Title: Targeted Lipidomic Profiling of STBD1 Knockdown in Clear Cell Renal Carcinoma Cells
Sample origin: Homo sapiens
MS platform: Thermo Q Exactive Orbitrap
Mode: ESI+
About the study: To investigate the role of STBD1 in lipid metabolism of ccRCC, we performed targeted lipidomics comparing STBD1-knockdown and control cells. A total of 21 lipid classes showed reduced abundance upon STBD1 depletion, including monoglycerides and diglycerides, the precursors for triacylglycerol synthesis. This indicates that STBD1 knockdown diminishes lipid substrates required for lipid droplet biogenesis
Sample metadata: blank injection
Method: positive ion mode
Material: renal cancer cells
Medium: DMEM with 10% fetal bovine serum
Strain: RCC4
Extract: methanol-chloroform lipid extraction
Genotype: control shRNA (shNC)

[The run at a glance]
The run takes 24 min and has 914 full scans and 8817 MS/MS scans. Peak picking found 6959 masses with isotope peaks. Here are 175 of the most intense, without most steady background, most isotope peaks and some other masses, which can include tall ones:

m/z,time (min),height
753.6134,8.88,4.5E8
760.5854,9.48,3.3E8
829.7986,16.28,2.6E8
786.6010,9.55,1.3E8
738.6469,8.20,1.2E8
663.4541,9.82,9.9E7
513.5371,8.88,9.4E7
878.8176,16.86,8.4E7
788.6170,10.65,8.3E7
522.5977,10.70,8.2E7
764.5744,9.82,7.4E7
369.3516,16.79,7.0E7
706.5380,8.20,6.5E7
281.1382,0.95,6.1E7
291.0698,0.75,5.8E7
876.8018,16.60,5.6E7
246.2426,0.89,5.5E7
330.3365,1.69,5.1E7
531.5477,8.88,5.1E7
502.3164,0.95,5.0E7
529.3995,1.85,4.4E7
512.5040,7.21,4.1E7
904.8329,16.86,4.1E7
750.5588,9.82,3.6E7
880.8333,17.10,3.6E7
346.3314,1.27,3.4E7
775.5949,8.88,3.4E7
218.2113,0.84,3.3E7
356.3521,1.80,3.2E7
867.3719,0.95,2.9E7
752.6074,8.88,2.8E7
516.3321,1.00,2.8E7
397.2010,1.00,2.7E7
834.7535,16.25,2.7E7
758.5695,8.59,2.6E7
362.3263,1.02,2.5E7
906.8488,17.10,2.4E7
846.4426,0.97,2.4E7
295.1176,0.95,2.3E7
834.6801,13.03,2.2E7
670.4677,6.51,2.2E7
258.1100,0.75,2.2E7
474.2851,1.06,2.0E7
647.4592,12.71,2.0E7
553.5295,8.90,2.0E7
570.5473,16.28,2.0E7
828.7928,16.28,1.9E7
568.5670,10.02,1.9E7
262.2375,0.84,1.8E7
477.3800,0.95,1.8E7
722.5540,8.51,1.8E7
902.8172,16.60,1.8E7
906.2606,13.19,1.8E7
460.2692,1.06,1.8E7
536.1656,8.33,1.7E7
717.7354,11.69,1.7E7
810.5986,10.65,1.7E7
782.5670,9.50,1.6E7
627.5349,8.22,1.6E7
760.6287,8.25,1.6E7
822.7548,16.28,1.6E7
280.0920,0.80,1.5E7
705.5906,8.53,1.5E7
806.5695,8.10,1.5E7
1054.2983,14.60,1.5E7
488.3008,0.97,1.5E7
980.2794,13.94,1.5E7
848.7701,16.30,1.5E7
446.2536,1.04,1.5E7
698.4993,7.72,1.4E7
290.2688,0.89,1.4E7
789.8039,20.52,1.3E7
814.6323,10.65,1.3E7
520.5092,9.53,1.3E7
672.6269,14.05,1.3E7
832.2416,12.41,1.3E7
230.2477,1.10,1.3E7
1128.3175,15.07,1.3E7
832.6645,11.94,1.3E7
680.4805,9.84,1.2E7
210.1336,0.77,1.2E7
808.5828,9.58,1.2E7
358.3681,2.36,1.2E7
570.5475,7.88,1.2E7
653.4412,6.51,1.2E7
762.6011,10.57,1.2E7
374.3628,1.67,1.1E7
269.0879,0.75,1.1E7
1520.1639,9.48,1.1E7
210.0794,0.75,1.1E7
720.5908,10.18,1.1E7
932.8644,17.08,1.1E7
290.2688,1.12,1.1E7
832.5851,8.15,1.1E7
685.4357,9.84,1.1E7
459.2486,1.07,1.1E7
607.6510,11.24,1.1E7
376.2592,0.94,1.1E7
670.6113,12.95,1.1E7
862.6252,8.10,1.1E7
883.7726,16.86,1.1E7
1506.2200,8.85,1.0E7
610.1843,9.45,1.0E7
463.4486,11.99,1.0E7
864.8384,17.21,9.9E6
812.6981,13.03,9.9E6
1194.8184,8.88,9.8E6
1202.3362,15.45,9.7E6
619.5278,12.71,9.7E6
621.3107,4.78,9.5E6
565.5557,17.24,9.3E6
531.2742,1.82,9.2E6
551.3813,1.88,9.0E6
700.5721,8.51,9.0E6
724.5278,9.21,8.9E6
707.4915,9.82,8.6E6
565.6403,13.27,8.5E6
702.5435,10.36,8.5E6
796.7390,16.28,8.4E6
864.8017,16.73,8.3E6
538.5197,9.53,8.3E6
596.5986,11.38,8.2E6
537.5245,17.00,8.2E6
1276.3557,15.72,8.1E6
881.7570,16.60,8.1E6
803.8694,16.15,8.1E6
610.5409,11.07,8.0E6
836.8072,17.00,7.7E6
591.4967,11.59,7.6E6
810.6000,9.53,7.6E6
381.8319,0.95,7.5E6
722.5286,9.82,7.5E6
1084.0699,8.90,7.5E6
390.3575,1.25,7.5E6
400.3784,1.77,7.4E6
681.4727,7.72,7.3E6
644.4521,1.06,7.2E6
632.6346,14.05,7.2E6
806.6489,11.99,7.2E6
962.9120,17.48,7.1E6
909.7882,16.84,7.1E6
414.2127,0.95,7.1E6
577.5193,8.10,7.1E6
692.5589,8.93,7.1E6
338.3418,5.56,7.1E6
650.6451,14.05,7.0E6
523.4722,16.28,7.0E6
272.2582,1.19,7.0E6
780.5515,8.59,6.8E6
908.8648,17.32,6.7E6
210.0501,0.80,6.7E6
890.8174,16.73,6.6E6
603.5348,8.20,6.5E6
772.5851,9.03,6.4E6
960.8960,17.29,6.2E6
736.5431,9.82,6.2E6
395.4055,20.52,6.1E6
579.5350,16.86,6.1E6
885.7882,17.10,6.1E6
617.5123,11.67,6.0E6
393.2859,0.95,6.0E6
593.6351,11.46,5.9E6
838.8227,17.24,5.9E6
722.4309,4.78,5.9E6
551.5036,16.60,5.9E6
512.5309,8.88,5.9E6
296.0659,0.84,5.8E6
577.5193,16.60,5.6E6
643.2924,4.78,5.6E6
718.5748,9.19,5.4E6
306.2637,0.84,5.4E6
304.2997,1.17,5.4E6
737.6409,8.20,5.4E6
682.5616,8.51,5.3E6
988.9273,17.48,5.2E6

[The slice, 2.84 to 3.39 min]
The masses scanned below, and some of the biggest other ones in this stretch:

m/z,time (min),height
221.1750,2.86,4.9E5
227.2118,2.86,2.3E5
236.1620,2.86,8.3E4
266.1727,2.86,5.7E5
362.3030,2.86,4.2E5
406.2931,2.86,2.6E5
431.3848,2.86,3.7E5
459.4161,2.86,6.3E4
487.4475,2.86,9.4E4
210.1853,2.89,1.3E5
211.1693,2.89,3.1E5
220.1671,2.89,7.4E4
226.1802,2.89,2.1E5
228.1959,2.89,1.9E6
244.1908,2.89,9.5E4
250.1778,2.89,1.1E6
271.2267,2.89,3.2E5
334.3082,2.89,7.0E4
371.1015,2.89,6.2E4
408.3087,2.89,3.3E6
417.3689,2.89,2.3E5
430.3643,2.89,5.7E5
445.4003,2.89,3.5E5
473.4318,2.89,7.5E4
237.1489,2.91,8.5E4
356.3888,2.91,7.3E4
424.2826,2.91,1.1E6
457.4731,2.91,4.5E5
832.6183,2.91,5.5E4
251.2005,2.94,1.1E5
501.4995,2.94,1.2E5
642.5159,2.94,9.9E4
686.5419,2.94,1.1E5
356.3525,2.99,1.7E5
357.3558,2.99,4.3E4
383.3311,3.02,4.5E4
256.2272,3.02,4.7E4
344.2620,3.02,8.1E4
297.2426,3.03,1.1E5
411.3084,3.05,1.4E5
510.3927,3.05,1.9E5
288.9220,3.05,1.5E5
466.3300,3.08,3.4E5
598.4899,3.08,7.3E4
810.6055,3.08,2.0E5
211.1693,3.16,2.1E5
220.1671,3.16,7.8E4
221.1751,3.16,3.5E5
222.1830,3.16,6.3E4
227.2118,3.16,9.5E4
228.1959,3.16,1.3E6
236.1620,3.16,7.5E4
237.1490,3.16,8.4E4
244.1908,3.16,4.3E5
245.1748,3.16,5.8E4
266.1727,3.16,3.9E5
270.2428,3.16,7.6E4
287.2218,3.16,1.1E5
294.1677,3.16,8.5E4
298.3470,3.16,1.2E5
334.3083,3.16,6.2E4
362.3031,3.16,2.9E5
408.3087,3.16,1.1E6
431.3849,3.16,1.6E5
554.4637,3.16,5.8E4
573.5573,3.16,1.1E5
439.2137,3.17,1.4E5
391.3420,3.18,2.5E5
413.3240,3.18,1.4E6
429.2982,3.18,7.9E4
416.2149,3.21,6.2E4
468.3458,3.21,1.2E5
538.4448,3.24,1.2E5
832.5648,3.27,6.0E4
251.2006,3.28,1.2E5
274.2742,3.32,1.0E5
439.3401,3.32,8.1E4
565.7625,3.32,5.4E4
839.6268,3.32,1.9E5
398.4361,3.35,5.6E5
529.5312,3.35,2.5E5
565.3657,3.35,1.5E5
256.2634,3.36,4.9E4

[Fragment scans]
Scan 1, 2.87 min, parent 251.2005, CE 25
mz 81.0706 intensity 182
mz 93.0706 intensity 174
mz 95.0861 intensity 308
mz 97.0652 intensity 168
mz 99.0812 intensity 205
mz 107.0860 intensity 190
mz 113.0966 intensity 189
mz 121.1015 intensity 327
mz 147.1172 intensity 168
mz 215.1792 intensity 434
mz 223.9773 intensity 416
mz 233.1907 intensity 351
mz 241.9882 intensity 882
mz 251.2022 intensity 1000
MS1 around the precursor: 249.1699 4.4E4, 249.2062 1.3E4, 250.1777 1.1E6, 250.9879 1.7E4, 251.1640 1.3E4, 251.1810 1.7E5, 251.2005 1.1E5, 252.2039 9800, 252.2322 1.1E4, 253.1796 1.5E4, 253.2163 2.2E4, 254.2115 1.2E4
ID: Ion formula C16H27O2+; adduct and structure open. The spectrum may be mixed.
Peak assignments:
251.2022 = C16H27O2+ precursor
233.1907 = C16H25O+ (loss of H2O)
147.1172 = C11H15+ (loss of C5H12O2)
121.1015 = C9H13+ (loss of C7H14O2)
113.0966 = C7H13O+ (loss of C9H14O)
107.0860 = C8H11+ (loss of C8H16O2)
99.0812 = C6H11O+ (loss of C10H16O)
97.0652 = C6H9O+ (loss of C10H18O)
95.0861 = C7H11+ (loss of C9H16O2)
93.0706 = C7H9+ (loss of C9H18O2)
81.0706 = C6H9+ (loss of C10H18O2)

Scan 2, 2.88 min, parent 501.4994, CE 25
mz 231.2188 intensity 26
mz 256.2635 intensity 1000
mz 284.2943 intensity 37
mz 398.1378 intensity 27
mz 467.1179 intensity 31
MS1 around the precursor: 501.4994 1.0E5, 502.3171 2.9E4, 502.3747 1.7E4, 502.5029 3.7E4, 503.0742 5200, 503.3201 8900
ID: Tentative composition C30H65N2O3+. A better scan would help confirm this.

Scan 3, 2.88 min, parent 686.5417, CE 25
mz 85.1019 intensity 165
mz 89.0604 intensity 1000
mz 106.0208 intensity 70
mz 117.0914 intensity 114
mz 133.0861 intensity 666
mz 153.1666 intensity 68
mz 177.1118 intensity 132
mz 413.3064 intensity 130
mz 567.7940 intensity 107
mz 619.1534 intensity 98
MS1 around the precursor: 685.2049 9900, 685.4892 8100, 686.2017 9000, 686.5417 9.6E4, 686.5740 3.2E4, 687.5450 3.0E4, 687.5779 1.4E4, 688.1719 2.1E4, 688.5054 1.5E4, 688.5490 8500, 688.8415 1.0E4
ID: Tentative composition C35H76NO11+. A better scan would help confirm this.
Structure candidates for C35H72O11 [M+NH4]+, most likely first:
CCCCCCCCCCCCCCCOCCOCCOCCOCCOCCOCCOCCOCCOCCOCCO, p=11%
none of these, p=89%
Peak assignments:
133.0861 = C6H13O3+
117.0914 = C6H13O2+
89.0604 = C4H9O2+
85.1019 = C6H13+

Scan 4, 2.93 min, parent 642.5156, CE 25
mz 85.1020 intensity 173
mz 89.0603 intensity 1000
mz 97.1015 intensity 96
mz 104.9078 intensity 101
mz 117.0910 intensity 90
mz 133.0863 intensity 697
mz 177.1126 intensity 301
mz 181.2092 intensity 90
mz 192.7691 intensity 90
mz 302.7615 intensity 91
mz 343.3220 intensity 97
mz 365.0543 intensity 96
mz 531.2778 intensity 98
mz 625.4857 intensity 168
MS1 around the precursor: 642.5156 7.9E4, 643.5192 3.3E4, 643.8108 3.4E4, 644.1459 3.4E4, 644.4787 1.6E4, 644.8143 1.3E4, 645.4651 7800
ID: C33H72NO10+; most likely C33H68O10 as [M+NH4]+. No structure assigned. A better scan would help confirm this.
Structure candidates for C33H68O10 [M+NH4]+, most likely first:
CCCCCCCCCCCCCCCOCCOCCOCCOCCOCCOCCOCCOCCOCCO, p=37%
CCCCCCCCCCCCCC(C)OCCOCCOCCOCCOCCOCCOCCOCCOCCO (in silico), p=3%
none of these, p=60%
Peak assignments:
343.3220 = C21H43O3+
177.1126 = C8H17O4+
133.0863 = C6H13O3+
117.0910 = C6H13O2+
97.1015 = C7H13+
89.0603 = C4H9O2+
85.1020 = C6H13+

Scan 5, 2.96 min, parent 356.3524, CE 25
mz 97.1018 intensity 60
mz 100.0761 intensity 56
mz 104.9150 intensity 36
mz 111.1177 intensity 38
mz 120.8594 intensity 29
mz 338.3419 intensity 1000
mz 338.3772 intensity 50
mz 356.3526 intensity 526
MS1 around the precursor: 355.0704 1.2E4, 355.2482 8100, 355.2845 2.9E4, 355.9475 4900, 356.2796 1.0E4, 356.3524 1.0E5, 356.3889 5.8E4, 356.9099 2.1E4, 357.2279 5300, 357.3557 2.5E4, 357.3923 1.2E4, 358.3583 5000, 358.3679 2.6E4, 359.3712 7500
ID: Ion formula C22H46NO2+; adduct and structure open.

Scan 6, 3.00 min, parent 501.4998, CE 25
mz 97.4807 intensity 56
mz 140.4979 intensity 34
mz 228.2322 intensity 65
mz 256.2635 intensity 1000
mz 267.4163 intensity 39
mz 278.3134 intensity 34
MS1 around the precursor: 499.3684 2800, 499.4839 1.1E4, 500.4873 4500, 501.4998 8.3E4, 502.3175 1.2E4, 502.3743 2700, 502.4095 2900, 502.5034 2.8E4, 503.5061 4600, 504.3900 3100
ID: Tentative composition C30H65N2O3+. A better scan would help confirm this.

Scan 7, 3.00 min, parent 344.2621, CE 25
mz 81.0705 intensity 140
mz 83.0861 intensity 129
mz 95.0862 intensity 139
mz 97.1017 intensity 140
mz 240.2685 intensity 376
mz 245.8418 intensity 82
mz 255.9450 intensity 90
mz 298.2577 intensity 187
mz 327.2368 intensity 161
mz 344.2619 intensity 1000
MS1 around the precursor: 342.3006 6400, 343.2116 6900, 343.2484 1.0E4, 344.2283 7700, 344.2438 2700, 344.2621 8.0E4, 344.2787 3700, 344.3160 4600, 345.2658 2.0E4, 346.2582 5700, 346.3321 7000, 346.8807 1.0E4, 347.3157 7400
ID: C19H38NO2S+; most likely C19H37NO2S as [M+H]+. No structure assigned. Likely class: Carboxylic acids and derivatives.
Structure candidates for C19H37NO2S [M+H]+, most likely first:
CCCCCCCCCCCCCCCC1NC(C(=O)O)CS1 (in silico), p=22%
none of these, p=78%
Peak assignments:
344.2619 = C19H38NO2S+ precursor
327.2368 = C19H35O2S+ (loss of NH3)
298.2577 = C18H36NS+ (loss of CH2O2)
97.1017 = C7H13+
95.0862 = C7H11+
83.0861 = C6H11+
81.0705 = C6H9+

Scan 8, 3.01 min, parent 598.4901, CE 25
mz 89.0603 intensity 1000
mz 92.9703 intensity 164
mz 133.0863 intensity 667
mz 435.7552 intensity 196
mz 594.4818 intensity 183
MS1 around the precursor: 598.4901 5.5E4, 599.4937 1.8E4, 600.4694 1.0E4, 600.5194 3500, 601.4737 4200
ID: Tentative composition C31H68NO9+.
Structure candidates for C31H64O9 [M+NH4]+, most likely first:
CCCCCCCCCCCCCCCOCCOCCOCCOCCOCCOCCOCCOCCO, p=24%
none of these, p=76%

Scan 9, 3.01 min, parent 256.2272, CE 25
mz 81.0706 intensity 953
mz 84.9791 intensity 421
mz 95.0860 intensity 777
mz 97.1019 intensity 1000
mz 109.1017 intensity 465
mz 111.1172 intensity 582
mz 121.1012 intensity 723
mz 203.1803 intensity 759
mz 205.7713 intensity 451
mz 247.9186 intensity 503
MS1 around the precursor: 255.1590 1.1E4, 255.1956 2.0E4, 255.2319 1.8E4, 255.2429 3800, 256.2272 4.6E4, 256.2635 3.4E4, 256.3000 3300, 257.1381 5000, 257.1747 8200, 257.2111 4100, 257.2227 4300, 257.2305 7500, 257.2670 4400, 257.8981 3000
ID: Ion formula C15H30NO2+; adduct and structure open.
Peak assignments:
203.1803 = C15H23+ (loss of 2 H2O + NH3)
121.1012 = C9H13+
111.1172 = C8H15+ (loss of C7H15NO2)
109.1017 = C8H13+ (loss of C7H17NO2)
97.1019 = C7H13+ (loss of C8H17NO2)
95.0860 = C7H11+ (loss of C8H19NO2)
81.0706 = C6H9+ (loss of C9H21NO2)

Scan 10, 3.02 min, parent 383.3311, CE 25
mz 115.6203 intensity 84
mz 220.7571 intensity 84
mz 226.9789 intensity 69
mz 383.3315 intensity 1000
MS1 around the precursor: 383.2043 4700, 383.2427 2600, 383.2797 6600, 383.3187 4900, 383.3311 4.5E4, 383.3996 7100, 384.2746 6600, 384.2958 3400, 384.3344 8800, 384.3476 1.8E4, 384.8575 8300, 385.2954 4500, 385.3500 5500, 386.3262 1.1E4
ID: Tentative composition C27H43O+. A better scan would help confirm this.

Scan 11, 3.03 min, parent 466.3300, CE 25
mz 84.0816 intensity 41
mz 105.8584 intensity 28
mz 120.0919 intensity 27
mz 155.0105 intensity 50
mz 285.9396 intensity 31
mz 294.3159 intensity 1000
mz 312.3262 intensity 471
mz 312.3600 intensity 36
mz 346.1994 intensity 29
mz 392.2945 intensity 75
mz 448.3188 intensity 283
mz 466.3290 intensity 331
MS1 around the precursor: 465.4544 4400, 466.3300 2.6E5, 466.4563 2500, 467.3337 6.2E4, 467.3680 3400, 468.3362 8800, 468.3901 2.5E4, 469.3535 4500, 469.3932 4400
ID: Ion formula C23H49NO6P+; adduct and structure open.

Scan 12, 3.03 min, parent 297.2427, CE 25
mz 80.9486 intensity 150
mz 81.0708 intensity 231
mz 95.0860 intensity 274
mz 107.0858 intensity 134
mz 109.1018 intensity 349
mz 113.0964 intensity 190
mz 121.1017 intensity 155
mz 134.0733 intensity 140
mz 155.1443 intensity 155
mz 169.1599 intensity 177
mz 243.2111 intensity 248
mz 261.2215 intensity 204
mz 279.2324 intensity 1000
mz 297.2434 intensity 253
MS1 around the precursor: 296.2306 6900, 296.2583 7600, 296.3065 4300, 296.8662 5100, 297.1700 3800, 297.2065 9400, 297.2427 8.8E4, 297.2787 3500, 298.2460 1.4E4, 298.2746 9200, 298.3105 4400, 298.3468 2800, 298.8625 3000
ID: Ion formula C18H33O3+; adduct and structure open.
Peak assignments:
297.2434 = C18H33O3+ precursor
279.2324 = C18H31O2+ (loss of H2O)
243.2111 = C18H27+ (loss of 3 H2O)
169.1599 = C11H21O+ (loss of C7H12O2)
155.1443 = C10H19O+ (loss of C8H14O2)
134.0733 = C9H10O+•
121.1017 = C9H13+ (loss of C9H20O3)
113.0964 = C7H13O+ (loss of C11H20O2)
109.1018 = C8H13+ (loss of C10H20O3)
107.0858 = C8H11+ (loss of C10H22O3)
95.0860 = C7H11+
81.0708 = C6H9+

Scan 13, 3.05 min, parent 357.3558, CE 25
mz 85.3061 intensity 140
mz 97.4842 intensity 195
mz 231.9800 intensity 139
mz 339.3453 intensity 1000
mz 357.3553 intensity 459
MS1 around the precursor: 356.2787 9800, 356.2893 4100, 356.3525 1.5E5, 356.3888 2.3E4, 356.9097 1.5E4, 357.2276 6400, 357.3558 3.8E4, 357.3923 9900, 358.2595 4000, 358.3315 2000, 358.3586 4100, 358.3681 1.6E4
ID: Ion formula C22H46NO2+; adduct and structure open. The selected precursor is its M+1 isotope peak.

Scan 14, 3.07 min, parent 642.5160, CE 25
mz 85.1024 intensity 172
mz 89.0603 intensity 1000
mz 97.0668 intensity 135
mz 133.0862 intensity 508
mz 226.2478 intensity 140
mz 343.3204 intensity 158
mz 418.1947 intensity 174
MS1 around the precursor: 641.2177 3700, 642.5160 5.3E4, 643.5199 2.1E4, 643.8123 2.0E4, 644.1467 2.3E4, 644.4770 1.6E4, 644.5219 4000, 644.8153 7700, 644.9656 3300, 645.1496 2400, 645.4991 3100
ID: C33H72NO10+; most likely C33H68O10 as [M+NH4]+. No structure assigned. Likely class: Organooxygen compounds.
Structure candidates for C33H68O10 [M+NH4]+, most likely first:
CCCCCCCCCCCCCCCOCCOCCOCCOCCOCCOCCOCCOCCOCCO, p=48%
none of these, p=52%
Peak assignments:
133.0862 = C6H13O3+
89.0603 = C4H9O2+
85.1024 = C6H13+

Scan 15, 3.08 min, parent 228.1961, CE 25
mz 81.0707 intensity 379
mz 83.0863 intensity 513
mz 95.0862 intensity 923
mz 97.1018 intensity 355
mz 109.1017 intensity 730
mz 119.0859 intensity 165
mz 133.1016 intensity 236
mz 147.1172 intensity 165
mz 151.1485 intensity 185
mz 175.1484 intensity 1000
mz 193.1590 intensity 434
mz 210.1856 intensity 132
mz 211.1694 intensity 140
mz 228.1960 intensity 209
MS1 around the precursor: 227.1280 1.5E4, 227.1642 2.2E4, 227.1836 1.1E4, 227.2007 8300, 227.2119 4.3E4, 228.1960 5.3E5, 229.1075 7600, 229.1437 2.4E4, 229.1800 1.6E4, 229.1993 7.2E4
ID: Ion formula C13H26NO2+; adduct and structure open. Likely class: Fatty Acyls.
Peak assignments:
228.1960 = C13H26NO2+ precursor
211.1694 = C13H23O2+ (loss of NH3)
210.1856 = C13H24NO+ (loss of H2O)
193.1590 = C13H21O+ (loss of H2O + NH3)
175.1484 = C13H19+ (loss of 2 H2O + NH3)
151.1485 = C11H19+ (loss of C2H7NO2)
147.1172 = C11H15+
133.1016 = C10H13+
119.0859 = C9H11+
109.1017 = C8H13+ (loss of C5H13NO2)
97.1018 = C7H13+ (loss of C6H13NO2)
95.0862 = C7H11+ (loss of C6H15NO2)
83.0863 = C6H11+ (loss of C7H15NO2)
81.0707 = C6H9+ (loss of C7H17NO2)

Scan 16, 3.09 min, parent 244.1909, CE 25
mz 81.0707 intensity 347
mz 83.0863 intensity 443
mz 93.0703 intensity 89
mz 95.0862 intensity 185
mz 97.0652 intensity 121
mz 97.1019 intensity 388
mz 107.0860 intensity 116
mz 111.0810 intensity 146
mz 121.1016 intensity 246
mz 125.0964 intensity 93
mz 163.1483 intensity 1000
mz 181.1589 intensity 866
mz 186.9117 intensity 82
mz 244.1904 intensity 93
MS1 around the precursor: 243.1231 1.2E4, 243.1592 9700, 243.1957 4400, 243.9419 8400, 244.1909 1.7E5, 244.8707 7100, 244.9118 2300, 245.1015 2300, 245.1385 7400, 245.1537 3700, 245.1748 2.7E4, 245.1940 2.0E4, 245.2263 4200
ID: Ion formula C13H26NO3+; adduct and structure open.
Peak assignments:
244.1904 = C13H26NO3+ precursor
181.1589 = C12H21O+ (loss of CH5NO2)
163.1483 = C12H19+
125.0964 = C8H13O+ (loss of C5H13NO2)
121.1016 = C9H13+
111.0810 = C7H11O+ (loss of C6H15NO2)
107.0860 = C8H11+
97.1019 = C7H13+ (loss of C6H13NO3)
97.0652 = C6H9O+ (loss of C7H17NO2)
95.0862 = C7H11+ (loss of C6H15NO3)
93.0703 = C7H9+
83.0863 = C6H11+ (loss of C7H15NO3)
81.0707 = C6H9+ (loss of C7H17NO3)

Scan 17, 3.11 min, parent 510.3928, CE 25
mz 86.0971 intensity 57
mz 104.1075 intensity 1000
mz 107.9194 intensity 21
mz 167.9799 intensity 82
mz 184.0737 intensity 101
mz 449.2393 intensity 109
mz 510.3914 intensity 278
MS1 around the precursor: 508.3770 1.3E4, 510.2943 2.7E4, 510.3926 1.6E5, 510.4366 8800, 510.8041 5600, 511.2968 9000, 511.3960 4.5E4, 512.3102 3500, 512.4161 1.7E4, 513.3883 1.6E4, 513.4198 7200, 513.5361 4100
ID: Tentatively the lipid LPC O-18:0 (C26H56NO6P, [M+H]+).
Peak assignments:
510.3914 = C26H57NO6P+ precursor
184.0737 = C5H15NO4P+
104.1075 = C5H14NO+
86.0971 = C5H12N+

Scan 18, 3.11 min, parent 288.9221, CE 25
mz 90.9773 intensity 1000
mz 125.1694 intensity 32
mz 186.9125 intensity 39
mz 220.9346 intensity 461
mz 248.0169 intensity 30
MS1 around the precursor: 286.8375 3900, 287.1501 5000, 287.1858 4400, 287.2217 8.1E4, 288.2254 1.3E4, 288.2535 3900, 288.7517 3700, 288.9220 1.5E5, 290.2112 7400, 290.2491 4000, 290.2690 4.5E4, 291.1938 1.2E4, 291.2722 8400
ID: Reads as inorganic or metal-containing ion.

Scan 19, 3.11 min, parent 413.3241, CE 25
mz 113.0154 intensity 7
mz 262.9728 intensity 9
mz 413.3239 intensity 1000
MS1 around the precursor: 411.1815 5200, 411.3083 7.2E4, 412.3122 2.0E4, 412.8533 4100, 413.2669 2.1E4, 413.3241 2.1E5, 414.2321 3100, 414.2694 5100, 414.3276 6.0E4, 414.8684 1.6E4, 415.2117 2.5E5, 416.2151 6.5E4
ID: Ion formula C22H46NaO5+; adduct and structure open. This ion alone may not settle the call.

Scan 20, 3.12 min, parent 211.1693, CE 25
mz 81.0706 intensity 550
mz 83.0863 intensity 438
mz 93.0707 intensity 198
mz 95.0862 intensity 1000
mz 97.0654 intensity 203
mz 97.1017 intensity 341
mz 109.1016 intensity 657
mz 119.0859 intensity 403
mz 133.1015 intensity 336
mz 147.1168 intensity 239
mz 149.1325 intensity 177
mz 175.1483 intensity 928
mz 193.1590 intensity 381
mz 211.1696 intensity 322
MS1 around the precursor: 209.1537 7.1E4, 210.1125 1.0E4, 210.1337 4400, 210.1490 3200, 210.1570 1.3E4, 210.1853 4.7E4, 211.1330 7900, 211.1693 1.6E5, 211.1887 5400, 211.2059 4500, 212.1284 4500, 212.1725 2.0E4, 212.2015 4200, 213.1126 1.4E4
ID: Comes out with scan 15, which has this ion among its fragments, so it may be a piece broken off in the ion source. From this scan alone: Ion formula C13H23O2+; adduct and structure open.
Peak assignments:
211.1696 = C13H23O2+ precursor
193.1590 = C13H21O+ (loss of H2O)
175.1483 = C13H19+ (loss of 2 H2O)
149.1325 = C11H17+ (loss of C2H6O2)
147.1168 = C11H15+
133.1015 = C10H13+
109.1016 = C8H13+ (loss of C5H10O2)
97.1017 = C7H13+ (loss of C6H10O2)
97.0654 = C6H9O+ (loss of C7H14O)
95.0862 = C7H11+ (loss of C6H12O2)
93.0707 = C7H9+ (loss of C6H14O2)
83.0863 = C6H11+ (loss of C7H12O2)
81.0706 = C6H9+ (loss of C7H14O2)

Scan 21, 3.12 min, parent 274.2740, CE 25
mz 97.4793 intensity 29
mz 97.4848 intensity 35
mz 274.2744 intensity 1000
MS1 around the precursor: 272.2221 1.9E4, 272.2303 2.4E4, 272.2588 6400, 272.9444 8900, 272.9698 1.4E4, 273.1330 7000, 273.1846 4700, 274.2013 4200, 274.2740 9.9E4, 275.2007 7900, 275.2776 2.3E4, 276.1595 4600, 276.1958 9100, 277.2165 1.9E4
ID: Tentative composition C16H36NO2+. A better scan would help confirm this.

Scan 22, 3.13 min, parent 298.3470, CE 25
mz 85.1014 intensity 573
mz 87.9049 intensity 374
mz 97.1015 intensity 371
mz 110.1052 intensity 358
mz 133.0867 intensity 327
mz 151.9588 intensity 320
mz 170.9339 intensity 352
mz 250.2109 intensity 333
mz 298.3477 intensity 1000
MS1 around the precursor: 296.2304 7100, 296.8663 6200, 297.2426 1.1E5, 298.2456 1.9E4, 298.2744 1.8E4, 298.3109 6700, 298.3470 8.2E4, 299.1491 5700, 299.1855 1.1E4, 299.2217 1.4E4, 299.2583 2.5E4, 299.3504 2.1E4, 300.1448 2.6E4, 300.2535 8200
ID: Ion formula C20H44N+; adduct and structure open.

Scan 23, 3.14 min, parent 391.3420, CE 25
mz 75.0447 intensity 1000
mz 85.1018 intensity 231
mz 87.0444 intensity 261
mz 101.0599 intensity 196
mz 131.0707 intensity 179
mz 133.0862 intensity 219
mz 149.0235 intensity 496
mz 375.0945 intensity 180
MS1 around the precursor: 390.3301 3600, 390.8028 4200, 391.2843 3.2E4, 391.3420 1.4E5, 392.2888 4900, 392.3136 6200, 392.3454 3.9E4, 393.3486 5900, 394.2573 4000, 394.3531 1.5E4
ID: Comes out with scan 19, and together they fit one molecule, C22H46O5, as [M+Na]+ there and [M+H]+ here. That would make the ion C22H47O5+.
Structure candidates for C22H46O5 [M+H]+, most likely first:
CC(C)CCCC(C)CCCC(C)CCCOCC(O)COCC(O)CO, p=22%
3-(3-hexadecoxy-2-hydroxypropoxy)propane-1,2-diol, CCCCCCCCCCCCCCCCOCC(O)COCC(O)CO, p=16%
CCCCC(CC)COCC(O)COCC(O)COCC(CC)CCCC, p=7%
1-(2-hydroxy-3-octoxypropoxy)-3-octoxypropan-2-ol, CCCCCCCCOCC(O)COCC(O)COCCCCCCCC, p=3%
none of these, p=52%
Peak assignments:
131.0707 = C6H11O3+
101.0599 = C5H9O2+
87.0444 = C4H7O2+
85.1018 = C6H13+
75.0447 = C3H7O2+

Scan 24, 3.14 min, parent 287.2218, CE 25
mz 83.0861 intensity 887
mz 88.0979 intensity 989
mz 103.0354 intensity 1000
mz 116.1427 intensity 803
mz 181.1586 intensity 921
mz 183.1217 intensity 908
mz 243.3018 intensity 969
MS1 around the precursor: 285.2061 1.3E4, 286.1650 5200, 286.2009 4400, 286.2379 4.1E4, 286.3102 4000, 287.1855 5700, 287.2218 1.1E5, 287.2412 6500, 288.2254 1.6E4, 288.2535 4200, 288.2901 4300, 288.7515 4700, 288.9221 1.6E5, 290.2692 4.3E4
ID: Tentative composition C16H31O4+. Some main peaks are unassigned, so the spectrum may be mixed.

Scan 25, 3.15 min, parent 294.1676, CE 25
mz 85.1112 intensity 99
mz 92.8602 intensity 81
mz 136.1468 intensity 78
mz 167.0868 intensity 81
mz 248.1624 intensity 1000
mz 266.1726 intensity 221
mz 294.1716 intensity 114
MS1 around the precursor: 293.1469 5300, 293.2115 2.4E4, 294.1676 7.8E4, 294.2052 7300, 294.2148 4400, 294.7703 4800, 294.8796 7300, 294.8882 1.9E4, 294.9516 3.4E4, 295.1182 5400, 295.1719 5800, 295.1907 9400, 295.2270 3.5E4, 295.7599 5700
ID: Ion formula C14H25NNaO4+; adduct and structure open. This ion alone may not settle the call.

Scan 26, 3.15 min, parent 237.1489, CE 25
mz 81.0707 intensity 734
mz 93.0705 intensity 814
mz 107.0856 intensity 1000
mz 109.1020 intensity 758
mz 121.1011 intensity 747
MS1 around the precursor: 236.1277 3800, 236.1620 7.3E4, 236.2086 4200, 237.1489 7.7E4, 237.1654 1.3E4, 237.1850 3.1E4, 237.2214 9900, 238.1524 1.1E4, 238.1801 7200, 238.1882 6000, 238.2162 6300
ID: Ion formula C14H21O3+; adduct and structure open.
Structure candidates for C14H20O3 [M+H]+, most likely first:
C=C(C)C(=O)OC1(C)C(=O)CC2CC1C2(C)C, p=7%
C=C(C(=O)OC=O)C1CC2CCC1(C)C2(C)C, p=4%
none of these, p=89%
Peak assignments:
121.1011 = C9H13+ (loss of C5H8O3)
109.1020 = C8H13+ (loss of C6H8O3)
107.0856 = C8H11+ (loss of C6H10O3)
93.0705 = C7H9+ (loss of C7H12O3)
81.0707 = C6H9+ (loss of C8H12O3)

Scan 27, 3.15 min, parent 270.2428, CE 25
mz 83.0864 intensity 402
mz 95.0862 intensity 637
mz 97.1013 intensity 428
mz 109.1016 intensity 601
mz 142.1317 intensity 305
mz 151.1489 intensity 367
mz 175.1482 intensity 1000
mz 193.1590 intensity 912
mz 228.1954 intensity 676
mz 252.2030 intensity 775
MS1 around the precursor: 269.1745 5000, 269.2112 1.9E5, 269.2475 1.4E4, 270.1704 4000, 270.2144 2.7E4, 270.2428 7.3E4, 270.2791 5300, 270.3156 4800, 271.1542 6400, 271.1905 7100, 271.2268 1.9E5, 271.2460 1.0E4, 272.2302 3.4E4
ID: Ion formula C16H32NO2+; adduct and structure open.
Peak assignments:
193.1590 = C13H21O+
175.1482 = C13H19+
151.1489 = C11H19+ (loss of C5H13NO2)
109.1016 = C8H13+ (loss of C8H19NO2)
97.1013 = C7H13+ (loss of C9H19NO2)
95.0862 = C7H11+ (loss of C9H21NO2)
83.0864 = C6H11+ (loss of C10H21NO2)

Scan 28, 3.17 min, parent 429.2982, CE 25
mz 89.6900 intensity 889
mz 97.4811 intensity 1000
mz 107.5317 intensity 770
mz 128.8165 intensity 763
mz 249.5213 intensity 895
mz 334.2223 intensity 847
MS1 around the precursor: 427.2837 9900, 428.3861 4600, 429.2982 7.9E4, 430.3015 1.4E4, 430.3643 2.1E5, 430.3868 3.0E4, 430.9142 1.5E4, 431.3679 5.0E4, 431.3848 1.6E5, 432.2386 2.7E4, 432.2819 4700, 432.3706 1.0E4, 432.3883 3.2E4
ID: Appears at about the same time as scan 23, and together they fit one molecule, C22H46O5, as [M+H]+ there and [M+K]+ here. The ion is then C22H46KO5+.

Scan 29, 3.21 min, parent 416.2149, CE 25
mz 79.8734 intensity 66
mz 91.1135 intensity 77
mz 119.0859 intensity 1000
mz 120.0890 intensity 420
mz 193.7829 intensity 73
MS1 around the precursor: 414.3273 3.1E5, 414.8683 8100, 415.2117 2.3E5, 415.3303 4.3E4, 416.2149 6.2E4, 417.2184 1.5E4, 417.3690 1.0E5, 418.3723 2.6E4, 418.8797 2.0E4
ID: Tentative composition C24H31O6+. The selected precursor is its M+1 isotope peak.

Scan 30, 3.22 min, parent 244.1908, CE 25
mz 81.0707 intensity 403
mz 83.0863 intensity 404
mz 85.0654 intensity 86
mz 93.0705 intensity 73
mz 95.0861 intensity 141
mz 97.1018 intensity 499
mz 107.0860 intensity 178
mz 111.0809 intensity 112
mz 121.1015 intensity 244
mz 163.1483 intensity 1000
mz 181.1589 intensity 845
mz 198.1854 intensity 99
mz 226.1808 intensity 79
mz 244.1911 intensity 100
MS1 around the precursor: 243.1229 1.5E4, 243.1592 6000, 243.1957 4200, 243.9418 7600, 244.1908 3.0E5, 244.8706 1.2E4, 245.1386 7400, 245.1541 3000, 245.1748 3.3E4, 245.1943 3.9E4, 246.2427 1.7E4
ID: Ion formula C13H26NO3+; adduct and structure open.
Peak assignments:
244.1911 = C13H26NO3+ precursor
226.1808 = C13H24NO2+ (loss of H2O)
198.1854 = C12H24NO+ (loss of CH2O2)
181.1589 = C12H21O+ (loss of CH5NO2)
163.1483 = C12H19+
121.1015 = C9H13+
111.0809 = C7H11O+ (loss of C6H15NO2)
107.0860 = C8H11+
97.1018 = C7H13+ (loss of C6H13NO3)
95.0861 = C7H11+ (loss of C6H15NO3)
93.0705 = C7H9+
85.0654 = C5H9O+ (loss of C8H17NO2)
83.0863 = C6H11+ (loss of C7H15NO3)
81.0707 = C6H9+ (loss of C7H17NO3)

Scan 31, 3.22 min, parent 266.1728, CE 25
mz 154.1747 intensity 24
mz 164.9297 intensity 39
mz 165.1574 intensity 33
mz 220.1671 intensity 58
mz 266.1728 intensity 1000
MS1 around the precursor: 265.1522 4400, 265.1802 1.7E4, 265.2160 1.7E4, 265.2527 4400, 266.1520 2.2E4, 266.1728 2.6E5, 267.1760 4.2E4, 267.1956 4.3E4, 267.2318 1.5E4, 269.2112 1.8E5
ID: Ion formula C13H25NNaO3+; adduct and structure open. This ion alone may not settle the call.

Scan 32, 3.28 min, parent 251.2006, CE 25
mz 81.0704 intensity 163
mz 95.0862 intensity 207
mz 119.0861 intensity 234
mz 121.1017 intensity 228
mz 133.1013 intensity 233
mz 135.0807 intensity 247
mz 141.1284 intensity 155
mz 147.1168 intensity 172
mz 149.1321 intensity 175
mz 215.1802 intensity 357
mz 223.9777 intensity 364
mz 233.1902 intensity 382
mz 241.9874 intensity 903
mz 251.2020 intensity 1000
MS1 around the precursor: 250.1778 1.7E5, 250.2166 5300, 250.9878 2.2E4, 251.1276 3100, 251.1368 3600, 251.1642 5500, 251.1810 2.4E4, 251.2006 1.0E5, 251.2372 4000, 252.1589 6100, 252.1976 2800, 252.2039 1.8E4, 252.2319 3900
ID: Ion formula C16H27O2+; adduct and structure open.
Peak assignments:
251.2020 = C16H27O2+ precursor
233.1902 = C16H25O+ (loss of H2O)
215.1802 = C16H23+ (loss of 2 H2O)
147.1168 = C11H15+ (loss of C5H12O2)
141.1284 = C9H17O+ (loss of C7H10O)
135.0807 = C9H11O+ (loss of C7H16O)
133.1013 = C10H13+ (loss of C6H14O2)
121.1017 = C9H13+ (loss of C7H14O2)
119.0861 = C9H11+ (loss of C7H16O2)
95.0862 = C7H11+ (loss of C9H16O2)
81.0704 = C6H9+ (loss of C10H18O2)

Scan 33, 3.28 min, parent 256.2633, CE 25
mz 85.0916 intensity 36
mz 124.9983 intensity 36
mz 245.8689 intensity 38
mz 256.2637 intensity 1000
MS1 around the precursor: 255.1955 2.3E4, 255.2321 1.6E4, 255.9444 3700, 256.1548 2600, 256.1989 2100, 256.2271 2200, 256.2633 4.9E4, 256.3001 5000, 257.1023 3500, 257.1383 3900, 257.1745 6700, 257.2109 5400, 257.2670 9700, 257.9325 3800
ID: Tentative composition C16H34NO+. A better scan would help confirm this.

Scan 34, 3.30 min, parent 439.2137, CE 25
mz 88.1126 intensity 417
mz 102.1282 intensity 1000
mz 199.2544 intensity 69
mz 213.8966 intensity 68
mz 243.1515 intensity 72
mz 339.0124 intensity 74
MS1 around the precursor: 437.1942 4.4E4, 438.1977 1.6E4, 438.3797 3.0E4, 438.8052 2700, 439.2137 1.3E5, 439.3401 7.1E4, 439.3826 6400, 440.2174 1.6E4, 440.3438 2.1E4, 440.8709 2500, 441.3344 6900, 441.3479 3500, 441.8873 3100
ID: Fragments with one fitting formula: 102.1282 C6H16N+, 88.1126 C5H14N+. Candidate ion formulas, none certain: C26H32ClN2O2+ 0.08. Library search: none.

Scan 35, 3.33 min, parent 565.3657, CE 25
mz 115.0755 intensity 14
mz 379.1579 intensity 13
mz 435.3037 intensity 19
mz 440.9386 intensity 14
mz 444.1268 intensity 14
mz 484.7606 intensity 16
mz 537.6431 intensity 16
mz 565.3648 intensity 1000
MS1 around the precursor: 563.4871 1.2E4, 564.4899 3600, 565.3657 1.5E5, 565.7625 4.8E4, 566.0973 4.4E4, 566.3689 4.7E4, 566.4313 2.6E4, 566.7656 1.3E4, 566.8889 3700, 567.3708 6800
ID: Ion formula C29H54N2NaO5S+; adduct and structure open. This ion alone may not settle the call.

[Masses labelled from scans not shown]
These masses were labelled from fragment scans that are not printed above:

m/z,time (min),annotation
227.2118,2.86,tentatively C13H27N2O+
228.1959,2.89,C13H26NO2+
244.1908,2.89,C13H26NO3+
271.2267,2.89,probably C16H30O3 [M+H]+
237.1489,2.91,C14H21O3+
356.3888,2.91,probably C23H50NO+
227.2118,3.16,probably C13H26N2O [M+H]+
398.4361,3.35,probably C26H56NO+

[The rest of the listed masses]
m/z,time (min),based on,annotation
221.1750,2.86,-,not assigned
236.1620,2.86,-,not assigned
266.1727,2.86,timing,probably [M+Na]+ of the molecule that gives 244.1908 (C13H25NO3)
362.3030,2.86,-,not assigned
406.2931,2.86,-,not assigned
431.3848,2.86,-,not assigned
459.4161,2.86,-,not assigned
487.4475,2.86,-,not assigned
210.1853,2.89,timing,probably [M+H-H2O]+ of the molecule that gives 228.1959 (C13H25NO2)
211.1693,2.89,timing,probably [M+H-NH3]+ of the molecule that gives 228.1959 (C13H25NO2)
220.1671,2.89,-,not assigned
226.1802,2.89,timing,probably [M+H-H2O]+ of the molecule that gives 244.1908 (C13H25NO3)
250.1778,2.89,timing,probably [M+Na]+ of the molecule that gives 228.1959 (C13H25NO2)
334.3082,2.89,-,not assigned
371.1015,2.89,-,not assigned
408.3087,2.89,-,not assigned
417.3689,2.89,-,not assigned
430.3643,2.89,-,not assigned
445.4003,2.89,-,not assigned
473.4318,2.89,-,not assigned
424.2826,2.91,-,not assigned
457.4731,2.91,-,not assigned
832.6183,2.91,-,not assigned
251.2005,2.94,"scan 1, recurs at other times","C16H27O2+ (the spectrum may be mixed) (perhaps background, or a peak's tail)"
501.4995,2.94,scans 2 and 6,tentatively C30H65N2O3+
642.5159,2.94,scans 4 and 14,probably C33H68O10 [M+NH4]+
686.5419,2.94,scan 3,tentatively C35H76NO11+
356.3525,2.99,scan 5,probably C22H46NO2+
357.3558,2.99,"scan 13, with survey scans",probably an isotope peak of 356.3525
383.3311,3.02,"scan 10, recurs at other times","tentatively C27H43O+ (perhaps background, or a peak's tail)"
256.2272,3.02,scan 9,C15H30NO2+
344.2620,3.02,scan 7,probably C19H37NO2S [M+H]+
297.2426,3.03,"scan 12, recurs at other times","C18H33O3+ (perhaps background, or a peak's tail)"
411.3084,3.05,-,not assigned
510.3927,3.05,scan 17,"tentatively LPC O-18:0, C26H56NO6P [M+H]+"
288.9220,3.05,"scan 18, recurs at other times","probably an inorganic or metal-containing ion (perhaps background, or a peak's tail)"
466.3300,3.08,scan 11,probably C23H49NO6P+
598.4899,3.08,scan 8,tentatively C31H68NO9+
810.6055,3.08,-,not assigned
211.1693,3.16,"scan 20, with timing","C13H23O2+, probably an in-source fragment of the molecule that gives 228.1959 (C13H26NO2+)"
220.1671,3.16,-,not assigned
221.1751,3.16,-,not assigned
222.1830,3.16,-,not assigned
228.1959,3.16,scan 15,C13H26NO2+
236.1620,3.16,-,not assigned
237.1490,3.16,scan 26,C14H21O3+
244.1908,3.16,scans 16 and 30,C13H26NO3+
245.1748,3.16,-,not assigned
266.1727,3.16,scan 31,probably C13H25NNaO3+
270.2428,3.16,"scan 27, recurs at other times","C16H32NO2+ (perhaps background, or a peak's tail)"
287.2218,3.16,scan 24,tentatively C16H31O4+ (the spectrum may be mixed)
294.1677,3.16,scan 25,probably C14H25NNaO4+
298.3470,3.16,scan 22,probably C20H44N+
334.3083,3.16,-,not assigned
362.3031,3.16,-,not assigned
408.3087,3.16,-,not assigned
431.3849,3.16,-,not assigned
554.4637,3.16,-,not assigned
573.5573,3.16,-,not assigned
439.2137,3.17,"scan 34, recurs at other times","not assigned (perhaps background, or a peak's tail)"
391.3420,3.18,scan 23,probably C22H46O5 [M+H]+
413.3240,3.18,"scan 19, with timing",probably [M+Na]+ of the molecule that gives 391.3420 (C22H46O5)
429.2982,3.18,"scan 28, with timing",probably [M+K]+ of the molecule that gives 391.3420 (C22H46O5)
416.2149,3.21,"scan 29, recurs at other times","perhaps an isotope peak of C24H31O6+ (perhaps background, or a peak's tail)"
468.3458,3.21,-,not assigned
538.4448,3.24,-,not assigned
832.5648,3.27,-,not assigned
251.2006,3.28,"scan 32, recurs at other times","C16H27O2+ (perhaps background, or a peak's tail)"
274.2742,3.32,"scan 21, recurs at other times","tentatively C16H36NO2+ (perhaps background, or a peak's tail)"
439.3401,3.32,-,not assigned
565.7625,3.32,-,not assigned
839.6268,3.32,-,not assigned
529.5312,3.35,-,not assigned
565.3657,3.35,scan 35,probably C29H54N2NaO5S+
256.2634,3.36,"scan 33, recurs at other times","tentatively C16H34NO+ (perhaps background, or a peak's tail)"

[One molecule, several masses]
- At 2.89 min, 4 masses probably come from one molecule, C13H25NO2: 228.1959 [M+H]+, 250.1778 [M+Na]+, 210.1853 [M+H-H2O]+ and 211.1693 [M+H-NH3]+.
- At 2.89 min, 3 masses probably come from one molecule, C13H25NO3: 244.1908 [M+H]+, 266.1727 [M+Na]+ and 226.1802 [M+H-H2O]+.
- At 3.18 min, 3 masses probably come from one molecule, C22H46O5: 391.3420 [M+H]+, 413.3240 [M+Na]+ and 429.2982 [M+K]+.